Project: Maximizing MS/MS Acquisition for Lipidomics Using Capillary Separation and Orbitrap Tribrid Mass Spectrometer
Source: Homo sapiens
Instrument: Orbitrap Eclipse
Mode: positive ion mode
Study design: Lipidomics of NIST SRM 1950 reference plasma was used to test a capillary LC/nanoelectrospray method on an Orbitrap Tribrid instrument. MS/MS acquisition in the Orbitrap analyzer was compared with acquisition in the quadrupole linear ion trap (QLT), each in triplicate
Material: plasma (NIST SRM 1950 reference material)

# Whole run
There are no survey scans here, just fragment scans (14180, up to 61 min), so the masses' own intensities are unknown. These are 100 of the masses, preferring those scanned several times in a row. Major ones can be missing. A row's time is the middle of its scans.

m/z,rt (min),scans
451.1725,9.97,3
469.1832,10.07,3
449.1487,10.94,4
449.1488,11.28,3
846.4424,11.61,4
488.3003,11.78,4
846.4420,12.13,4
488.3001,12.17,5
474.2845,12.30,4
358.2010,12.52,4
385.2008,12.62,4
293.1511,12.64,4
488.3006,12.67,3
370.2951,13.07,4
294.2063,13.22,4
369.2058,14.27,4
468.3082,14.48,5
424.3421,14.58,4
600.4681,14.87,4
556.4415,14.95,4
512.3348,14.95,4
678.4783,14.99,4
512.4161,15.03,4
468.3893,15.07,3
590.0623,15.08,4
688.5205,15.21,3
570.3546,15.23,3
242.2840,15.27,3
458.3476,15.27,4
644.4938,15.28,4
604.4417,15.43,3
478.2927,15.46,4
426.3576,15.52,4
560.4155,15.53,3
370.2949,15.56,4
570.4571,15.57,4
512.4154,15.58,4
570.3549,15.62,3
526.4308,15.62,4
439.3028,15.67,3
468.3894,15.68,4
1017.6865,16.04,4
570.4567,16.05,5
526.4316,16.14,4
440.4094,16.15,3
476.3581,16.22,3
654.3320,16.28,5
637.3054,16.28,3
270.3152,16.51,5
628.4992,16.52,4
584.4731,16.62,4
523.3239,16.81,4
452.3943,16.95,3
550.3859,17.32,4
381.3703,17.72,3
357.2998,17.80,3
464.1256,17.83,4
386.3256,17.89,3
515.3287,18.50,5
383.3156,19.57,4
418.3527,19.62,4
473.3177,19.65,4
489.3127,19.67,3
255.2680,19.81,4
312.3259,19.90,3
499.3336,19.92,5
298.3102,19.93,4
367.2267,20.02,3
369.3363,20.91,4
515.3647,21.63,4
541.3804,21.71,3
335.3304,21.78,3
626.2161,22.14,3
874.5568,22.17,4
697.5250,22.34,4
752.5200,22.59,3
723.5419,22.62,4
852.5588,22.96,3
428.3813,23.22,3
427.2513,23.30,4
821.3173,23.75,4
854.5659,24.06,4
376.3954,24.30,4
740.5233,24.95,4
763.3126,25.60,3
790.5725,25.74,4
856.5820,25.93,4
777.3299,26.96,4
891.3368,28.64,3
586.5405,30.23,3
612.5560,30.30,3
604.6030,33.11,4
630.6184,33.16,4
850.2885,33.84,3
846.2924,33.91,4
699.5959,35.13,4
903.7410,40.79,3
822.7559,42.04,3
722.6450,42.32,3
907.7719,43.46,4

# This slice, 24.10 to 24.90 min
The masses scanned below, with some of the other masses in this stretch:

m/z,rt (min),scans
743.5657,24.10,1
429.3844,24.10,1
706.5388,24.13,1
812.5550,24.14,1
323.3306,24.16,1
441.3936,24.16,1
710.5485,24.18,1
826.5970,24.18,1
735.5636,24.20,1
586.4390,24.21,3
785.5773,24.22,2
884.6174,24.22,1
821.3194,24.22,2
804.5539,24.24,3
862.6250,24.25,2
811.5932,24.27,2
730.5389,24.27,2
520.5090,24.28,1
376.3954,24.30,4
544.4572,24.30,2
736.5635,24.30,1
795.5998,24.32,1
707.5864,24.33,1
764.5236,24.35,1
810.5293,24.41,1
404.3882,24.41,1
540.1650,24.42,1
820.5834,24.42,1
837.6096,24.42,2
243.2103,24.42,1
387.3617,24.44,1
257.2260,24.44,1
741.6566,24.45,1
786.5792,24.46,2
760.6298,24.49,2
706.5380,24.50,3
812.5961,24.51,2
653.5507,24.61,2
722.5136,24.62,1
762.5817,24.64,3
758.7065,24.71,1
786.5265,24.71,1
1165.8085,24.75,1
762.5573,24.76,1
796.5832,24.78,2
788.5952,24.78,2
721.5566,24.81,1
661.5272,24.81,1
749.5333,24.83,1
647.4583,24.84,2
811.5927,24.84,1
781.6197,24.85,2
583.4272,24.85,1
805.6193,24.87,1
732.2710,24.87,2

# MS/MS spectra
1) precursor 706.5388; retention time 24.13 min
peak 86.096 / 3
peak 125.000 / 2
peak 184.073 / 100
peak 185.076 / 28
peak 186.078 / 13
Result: [M+H]+ of PC 30:0, C38H76NO8P (rule-based lipid annotation).
Annotated peaks:
184.073 = C5H15NO4P+

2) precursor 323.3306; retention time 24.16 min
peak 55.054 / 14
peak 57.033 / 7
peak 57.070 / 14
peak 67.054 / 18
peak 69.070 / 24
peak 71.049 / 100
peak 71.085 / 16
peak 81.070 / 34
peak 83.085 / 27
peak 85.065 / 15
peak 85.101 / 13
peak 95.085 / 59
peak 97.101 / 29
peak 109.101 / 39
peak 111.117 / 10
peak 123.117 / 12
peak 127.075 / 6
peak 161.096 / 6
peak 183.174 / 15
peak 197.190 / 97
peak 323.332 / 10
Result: Ion formula C22H43O+; adduct and structure open.
Annotated peaks:
55.054 = C4H7+
57.033 = C3H5O+
57.070 = C4H9+
67.054 = C5H7+
69.070 = C5H9+
71.049 = C4H7O+
71.085 = C5H11+
81.070 = C6H9+
83.085 = C6H11+
85.065 = C5H9O+
85.101 = C6H13+
95.085 = C7H11+
97.101 = C7H13+
109.101 = C8H13+
111.117 = C8H15+
123.117 = C9H15+
183.174 = C12H23O+
197.190 = C13H25O+
323.332 = precursor

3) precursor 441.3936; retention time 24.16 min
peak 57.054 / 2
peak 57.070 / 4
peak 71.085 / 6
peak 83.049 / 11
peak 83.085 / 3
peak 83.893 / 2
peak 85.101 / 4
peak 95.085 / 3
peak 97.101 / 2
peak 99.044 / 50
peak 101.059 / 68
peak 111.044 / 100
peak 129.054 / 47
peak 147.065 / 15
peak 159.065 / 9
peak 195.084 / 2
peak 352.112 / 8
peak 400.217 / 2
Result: Level 4: C27H52O4 | [M+H]+.
Annotated peaks:
57.070 = C4H9+
71.085 = C5H11+
83.049 = C5H7O+
85.101 = C6H13+
99.044 = C5H7O2+
101.059 = C5H9O2+
111.044 = C6H7O2+
129.054 = C6H9O3+
147.065 = C6H11O4+
159.065 = C7H11O4+

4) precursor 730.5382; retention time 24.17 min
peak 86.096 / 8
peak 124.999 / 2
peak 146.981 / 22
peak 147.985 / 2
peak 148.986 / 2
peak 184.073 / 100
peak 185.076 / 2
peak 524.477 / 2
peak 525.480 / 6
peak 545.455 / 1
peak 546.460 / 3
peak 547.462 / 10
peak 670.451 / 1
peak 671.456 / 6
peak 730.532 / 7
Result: Ion C40H77NO8P+, likely [M+H]+ of C40H76NO8P; structure open.
Annotated peaks:
86.096 = C5H12N+
184.073 = C5H15NO4P+
730.532 = precursor

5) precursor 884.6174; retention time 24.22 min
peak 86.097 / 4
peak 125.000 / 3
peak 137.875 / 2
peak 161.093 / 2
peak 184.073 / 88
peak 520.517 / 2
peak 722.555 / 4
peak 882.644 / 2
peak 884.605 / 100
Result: PC 44:9, C52H86NO8P, [M+H]+; phosphatidylcholine by its class-specific fragments. Only the total of carbons and double bonds is known.
Annotated peaks:
86.097 = C5H12N+
184.073 = C5H15NO4P+
884.605 = precursor

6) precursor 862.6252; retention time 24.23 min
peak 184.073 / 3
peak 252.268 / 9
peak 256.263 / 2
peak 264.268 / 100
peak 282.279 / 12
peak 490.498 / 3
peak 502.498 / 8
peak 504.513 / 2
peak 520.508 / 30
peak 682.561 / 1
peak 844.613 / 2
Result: [M+H]+ of Hex2Cer 18:1;O2/16:0, C46H87NO13; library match, given at the level the spectrum supports.
Annotated peaks:
252.268 = C17H34N+
256.263 = C16H34NO+
264.268 = C18H34N+
282.279 = C18H36NO+
490.498 = C33H64NO+
502.498 = C34H64NO+
504.513 = C34H66NO+
520.508 = C34H66NO2+
682.561 = C40H76NO7+

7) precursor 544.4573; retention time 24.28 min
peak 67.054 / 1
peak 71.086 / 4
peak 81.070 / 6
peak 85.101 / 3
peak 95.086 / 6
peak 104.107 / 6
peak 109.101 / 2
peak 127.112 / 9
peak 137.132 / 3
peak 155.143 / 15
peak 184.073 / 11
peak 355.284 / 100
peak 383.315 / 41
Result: Ion formula C31H62NO6+; adduct and structure open. Likely class: Glycerolipids.
Annotated peaks:
71.086 = C5H11+
81.070 = C6H9+
95.086 = C7H11+
127.112 = C8H15O+
155.143 = C10H19O+
355.284 = C21H39O4+
383.315 = C23H43O4+

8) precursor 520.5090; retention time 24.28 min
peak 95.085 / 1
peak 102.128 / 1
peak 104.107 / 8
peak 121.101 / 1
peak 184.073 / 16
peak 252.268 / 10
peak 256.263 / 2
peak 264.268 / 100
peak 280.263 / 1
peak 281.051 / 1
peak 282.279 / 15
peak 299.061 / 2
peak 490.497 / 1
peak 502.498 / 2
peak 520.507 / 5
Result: Ion formula C34H66NO2+; adduct and structure open.
Annotated peaks:
104.107 = C5H14NO+
252.268 = C17H34N+
264.268 = C18H34N+
282.279 = C18H36NO+
520.507 = precursor

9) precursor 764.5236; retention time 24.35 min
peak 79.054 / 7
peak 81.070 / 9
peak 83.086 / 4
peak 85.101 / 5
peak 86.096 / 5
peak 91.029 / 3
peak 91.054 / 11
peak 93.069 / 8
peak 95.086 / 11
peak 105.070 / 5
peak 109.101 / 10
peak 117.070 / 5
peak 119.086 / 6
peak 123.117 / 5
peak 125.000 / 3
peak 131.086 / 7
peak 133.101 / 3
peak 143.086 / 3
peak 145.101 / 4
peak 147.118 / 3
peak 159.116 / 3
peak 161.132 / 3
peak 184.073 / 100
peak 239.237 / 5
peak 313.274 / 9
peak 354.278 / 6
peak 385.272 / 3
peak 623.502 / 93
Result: Ion formula C43H75NO8P+; adduct and structure open. Likely class: Glycerophospholipids.
Annotated peaks:
79.054 = C6H7+
81.070 = C6H9+
85.101 = C6H13+
86.096 = C5H12N+
91.054 = C7H7+
93.069 = C7H9+
95.086 = C7H11+
105.070 = C8H9+
109.101 = C8H13+
117.070 = C9H9+
119.086 = C9H11+
123.117 = C9H15+
131.086 = C10H11+
145.101 = C11H13+
184.073 = C5H15NO4P+
239.237 = C16H31O+
313.274 = C19H37O3+
354.278 = C24H36NO+
623.502 = C41H67O4+

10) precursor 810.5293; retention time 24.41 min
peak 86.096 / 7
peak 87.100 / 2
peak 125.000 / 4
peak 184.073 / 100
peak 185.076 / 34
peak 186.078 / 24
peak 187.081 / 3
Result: Ion formula C44H77NO10P+; adduct and structure open.
Chance of each structure:
CCCCCCCCCCCCCCCC(=O)OCC(COP(=O)([O-])OCC[N+](C)(C)C)OC(=O)CCCC=CCC1C=CC(=O)C1=CC1OC1CCCCC as [M+H]+ (10%)
CCCCCC(=O)C=CC=CCCCCCCCC(=O)OCC(COP(=O)(O)OCC[N+](C)(C)C)OC(=O)CCCCCCCCc1oc(CCC)c(C)c1C as [M+H]+ (9%)
CCC=CCC(O)C=CC=CCCCCCCCC(=O)OC(COC(=O)CCCCCCCCc1oc(CCC)c(C)c1C)COP(=O)(O)OCC[N+](C)(C)C as [M+H]+ (7%)
CCC=CCC=CC=CC(O)CCCCCCCC(=O)OC(COC(=O)CCCCCCCCc1oc(CCC)c(C)c1C)COP(=O)(O)OCC[N+](C)(C)C as [M+H]+ (7%)
CCCCCC=CC=CC(=O)CCCCCCCC(=O)OCC(COP(=O)(O)OCC[N+](C)(C)C)OC(=O)CCCCCCCCc1oc(CCC)c(C)c1C as [M+H]+ (7%)
something else (60%)
Annotated peaks:
86.096 = C5H12N+
125.000 = C2H6O4P+
184.073 = C5H15NO4P+

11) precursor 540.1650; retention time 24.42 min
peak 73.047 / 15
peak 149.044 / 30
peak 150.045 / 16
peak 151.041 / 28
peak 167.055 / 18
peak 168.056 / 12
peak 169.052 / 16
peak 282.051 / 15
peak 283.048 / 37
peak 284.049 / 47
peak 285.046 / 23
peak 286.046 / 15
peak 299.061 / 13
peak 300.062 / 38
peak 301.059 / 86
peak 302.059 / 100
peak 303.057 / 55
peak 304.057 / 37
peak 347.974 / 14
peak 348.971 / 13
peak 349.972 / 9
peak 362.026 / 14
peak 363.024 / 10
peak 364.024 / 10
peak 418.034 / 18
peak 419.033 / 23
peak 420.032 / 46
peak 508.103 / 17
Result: Small ions: 149.044 C5H9O5+. Candidate ion formulas, none certain: C23H30N3O10S+, score 0.14.

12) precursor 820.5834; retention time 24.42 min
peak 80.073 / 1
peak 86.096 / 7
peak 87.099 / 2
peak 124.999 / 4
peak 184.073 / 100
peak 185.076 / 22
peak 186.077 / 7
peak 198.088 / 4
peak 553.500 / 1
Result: Ion formula C47H83NO8P+; adduct and structure open.
Annotated peaks:
86.096 = C5H12N+
184.073 = C5H15NO4P+
198.088 = C6H17NO4P+

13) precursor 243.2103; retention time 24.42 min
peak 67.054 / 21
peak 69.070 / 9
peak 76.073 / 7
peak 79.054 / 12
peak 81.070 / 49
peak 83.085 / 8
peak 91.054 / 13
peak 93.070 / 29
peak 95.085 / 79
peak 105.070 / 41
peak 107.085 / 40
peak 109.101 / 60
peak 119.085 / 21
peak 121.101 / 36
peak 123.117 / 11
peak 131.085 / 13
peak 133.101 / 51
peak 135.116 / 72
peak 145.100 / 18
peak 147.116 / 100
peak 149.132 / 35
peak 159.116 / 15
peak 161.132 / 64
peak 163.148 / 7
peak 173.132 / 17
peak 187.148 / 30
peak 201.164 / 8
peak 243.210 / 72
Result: Ion formula C18H27+; adduct and structure open.
Annotated peaks:
67.054 = C5H7+
69.070 = C5H9+
79.054 = C6H7+
81.070 = C6H9+
83.085 = C6H11+
91.054 = C7H7+
93.070 = C7H9+
95.085 = C7H11+
105.070 = C8H9+
107.085 = C8H11+
109.101 = C8H13+
119.085 = C9H11+
121.101 = C9H13+
123.117 = C9H15+
131.085 = C10H11+
133.101 = C10H13+
135.116 = C10H15+
145.100 = C11H13+ (loss of C7H14)
147.116 = C11H15+ (loss of C7H12)
149.132 = C11H17+ (loss of C7H10)
159.116 = C12H15+ (loss of C6H12)
161.132 = C12H17+ (loss of C6H10)
163.148 = C12H19+ (loss of C6H8)
173.132 = C13H17+ (loss of C5H10)
187.148 = C14H19+ (loss of C4H8)
201.164 = C15H21+ (loss of C3H6)
243.210 = precursor

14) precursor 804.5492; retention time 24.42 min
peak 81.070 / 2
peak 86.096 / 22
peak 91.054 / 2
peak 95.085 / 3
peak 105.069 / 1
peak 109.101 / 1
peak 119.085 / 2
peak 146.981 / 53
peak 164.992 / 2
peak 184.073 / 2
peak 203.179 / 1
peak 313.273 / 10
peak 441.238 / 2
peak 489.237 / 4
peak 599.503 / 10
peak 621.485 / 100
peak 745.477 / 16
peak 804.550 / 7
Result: Ion C44H80NNaO8P+, likely [M+Na]+ of C44H80NO8P; structure open. Likely class: Glycerophospholipids.
Annotated peaks:
86.096 = C5H12N+
146.981 = C2H5NaO4P+
313.273 = C19H37O3+
489.237 = C25H39NaO6P+
599.503 = C39H67O4+
745.477 = C41H71NaO8P+ (loss of C3H9N)
804.550 = precursor

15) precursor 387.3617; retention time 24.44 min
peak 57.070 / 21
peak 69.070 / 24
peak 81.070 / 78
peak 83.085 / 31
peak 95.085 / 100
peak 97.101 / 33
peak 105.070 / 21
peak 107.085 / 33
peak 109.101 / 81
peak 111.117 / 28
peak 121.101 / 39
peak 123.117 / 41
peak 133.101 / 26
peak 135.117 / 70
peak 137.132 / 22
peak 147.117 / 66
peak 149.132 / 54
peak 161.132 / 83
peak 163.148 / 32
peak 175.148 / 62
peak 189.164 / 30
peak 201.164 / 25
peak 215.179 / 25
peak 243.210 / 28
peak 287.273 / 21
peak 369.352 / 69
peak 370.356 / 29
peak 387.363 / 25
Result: Ion C27H47O+, likely [M+H]+ of C27H46O; structure open.
Chance of each structure for C27H46O [M+H]+:
Cholestan-3-One, CC(C)CCCC(C)C1CCC2C3CCC4CC(=O)CCC4(C)C3CCC12C (30%)
CC(C)CCCC(C)C1CCC2C3CCC4CC(O)CCC45CC35CCC12C (5%)
something else (65%)
Annotated peaks:
57.070 = C4H9+
69.070 = C5H9+
81.070 = C6H9+
83.085 = C6H11+
95.085 = C7H11+
97.101 = C7H13+
105.070 = C8H9+
107.085 = C8H11+
109.101 = C8H13+
111.117 = C8H15+
121.101 = C9H13+
123.117 = C9H15+
133.101 = C10H13+
135.117 = C10H15+
137.132 = C10H17+
147.117 = C11H15+
149.132 = C11H17+
161.132 = C12H17+
163.148 = C12H19+
175.148 = C13H19+
189.164 = C14H21+
201.164 = C15H21+
215.179 = C16H23+
243.210 = C18H27+
287.273 = C21H35+
369.352 = C27H45+ (loss of H2O)
387.363 = precursor

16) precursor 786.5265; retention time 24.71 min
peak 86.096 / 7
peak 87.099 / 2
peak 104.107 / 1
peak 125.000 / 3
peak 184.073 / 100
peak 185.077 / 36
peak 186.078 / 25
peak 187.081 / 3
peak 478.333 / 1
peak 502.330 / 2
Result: Best ion formula, uncertain: C42H77NO10P+.
Annotated peaks:
86.096 = C5H12N+
184.073 = C5H15NO4P+

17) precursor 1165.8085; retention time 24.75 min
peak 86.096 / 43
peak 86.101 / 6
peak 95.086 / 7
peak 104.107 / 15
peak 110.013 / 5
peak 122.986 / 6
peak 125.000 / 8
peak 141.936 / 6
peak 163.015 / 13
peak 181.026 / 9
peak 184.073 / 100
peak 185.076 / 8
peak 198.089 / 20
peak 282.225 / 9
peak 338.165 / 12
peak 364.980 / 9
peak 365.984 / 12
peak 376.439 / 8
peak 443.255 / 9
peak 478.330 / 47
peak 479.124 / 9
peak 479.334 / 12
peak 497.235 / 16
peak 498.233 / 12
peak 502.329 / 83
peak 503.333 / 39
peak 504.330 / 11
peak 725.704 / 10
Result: Small ions: 104.107 C5H14NO+, 95.086 C7H11+, 86.096 C5H12N+.

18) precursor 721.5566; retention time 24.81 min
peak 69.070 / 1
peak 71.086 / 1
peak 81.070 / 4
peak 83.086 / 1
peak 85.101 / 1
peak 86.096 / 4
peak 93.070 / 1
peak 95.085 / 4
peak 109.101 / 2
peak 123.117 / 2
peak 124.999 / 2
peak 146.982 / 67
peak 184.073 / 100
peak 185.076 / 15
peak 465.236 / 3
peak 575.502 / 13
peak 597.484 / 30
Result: Tentatively the lipid PE 34:0 (C39H78NO8P, [M+H]+). What was isolated is the M+1 isotope of that ion.

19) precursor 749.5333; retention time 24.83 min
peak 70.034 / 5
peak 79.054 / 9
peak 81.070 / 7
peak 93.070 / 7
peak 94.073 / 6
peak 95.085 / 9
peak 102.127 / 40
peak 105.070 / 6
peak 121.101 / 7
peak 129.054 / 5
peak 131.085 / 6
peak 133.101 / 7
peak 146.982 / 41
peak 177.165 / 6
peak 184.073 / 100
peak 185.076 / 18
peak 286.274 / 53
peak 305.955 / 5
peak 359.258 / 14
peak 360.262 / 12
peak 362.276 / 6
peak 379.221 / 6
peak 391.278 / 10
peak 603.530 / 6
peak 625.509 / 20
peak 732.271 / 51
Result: Small ions: 133.101 C10H13+, 131.085 C10H11+, 121.101 C9H13+, 102.127 C6H16N+, 95.085 C7H11+, 93.070 C7H9+, 81.070 C6H9+, 79.054 C6H7+.

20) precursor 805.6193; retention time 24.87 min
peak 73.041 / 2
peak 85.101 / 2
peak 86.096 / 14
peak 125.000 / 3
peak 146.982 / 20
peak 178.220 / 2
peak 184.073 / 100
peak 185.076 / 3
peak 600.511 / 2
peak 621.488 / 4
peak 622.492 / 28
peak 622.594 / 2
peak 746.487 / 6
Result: Best ion formula, uncertain: C45H87N2NaO6P+. The call may need more than this one scan.
Annotated peaks:
86.096 = C5H12N+
146.982 = C2H5NaO4P+

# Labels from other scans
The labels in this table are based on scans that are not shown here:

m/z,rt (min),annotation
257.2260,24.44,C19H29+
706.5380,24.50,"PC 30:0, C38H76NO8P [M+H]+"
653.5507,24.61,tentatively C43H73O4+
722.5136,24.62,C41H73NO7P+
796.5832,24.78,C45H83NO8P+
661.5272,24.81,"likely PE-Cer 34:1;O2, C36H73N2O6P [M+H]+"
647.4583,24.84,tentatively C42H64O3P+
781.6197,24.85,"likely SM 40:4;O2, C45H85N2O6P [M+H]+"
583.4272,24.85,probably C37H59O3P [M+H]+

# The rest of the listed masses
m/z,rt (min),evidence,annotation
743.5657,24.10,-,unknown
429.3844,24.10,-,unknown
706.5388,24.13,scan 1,"PC 30:0, C38H76NO8P [M+H]+"
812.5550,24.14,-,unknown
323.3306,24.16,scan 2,C22H43O+
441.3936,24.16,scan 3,probably C27H52O4 [M+H]+
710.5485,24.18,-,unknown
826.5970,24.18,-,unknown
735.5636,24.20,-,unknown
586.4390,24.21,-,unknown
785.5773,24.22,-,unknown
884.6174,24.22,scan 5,"PC 44:9, C52H86NO8P [M+H]+"
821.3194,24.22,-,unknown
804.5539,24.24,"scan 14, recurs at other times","probably C44H80NO8P [M+Na]+ (perhaps background, or a peak's tail)"
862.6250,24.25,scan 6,"putatively Hex2Cer 18:1;O2/16:0, C46H87NO13 [M+H]+"
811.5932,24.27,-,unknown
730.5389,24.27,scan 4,probably C40H76NO8P [M+H]+
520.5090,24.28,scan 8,C34H66NO2+
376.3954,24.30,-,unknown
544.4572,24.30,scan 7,C31H62NO6+
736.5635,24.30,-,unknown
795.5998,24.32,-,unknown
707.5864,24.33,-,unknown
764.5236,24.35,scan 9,C43H75NO8P+
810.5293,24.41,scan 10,C44H77NO10P+
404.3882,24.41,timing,probably [M+NH4]+ of the molecule that gives 387.3617 (C27H46O)
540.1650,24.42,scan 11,unknown
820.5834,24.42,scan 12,C47H83NO8P+
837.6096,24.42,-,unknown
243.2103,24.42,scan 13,C18H27+
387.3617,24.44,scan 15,probably C27H46O [M+H]+
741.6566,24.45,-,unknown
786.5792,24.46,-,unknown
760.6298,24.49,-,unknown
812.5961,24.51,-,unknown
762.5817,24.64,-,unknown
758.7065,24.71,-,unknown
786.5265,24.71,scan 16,tentatively C42H77NO10P+
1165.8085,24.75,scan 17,unknown
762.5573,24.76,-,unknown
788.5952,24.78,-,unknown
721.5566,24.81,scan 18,perhaps an isotope peak of C39H79NO8P+
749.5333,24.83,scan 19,unknown
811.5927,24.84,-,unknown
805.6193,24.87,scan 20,tentatively C45H87N2NaO6P+
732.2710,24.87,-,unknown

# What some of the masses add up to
- At 24.44 min, 2 masses probably come from one molecule, C27H46O: 387.3617 [M+H]+ and 404.3882 [M+NH4]+.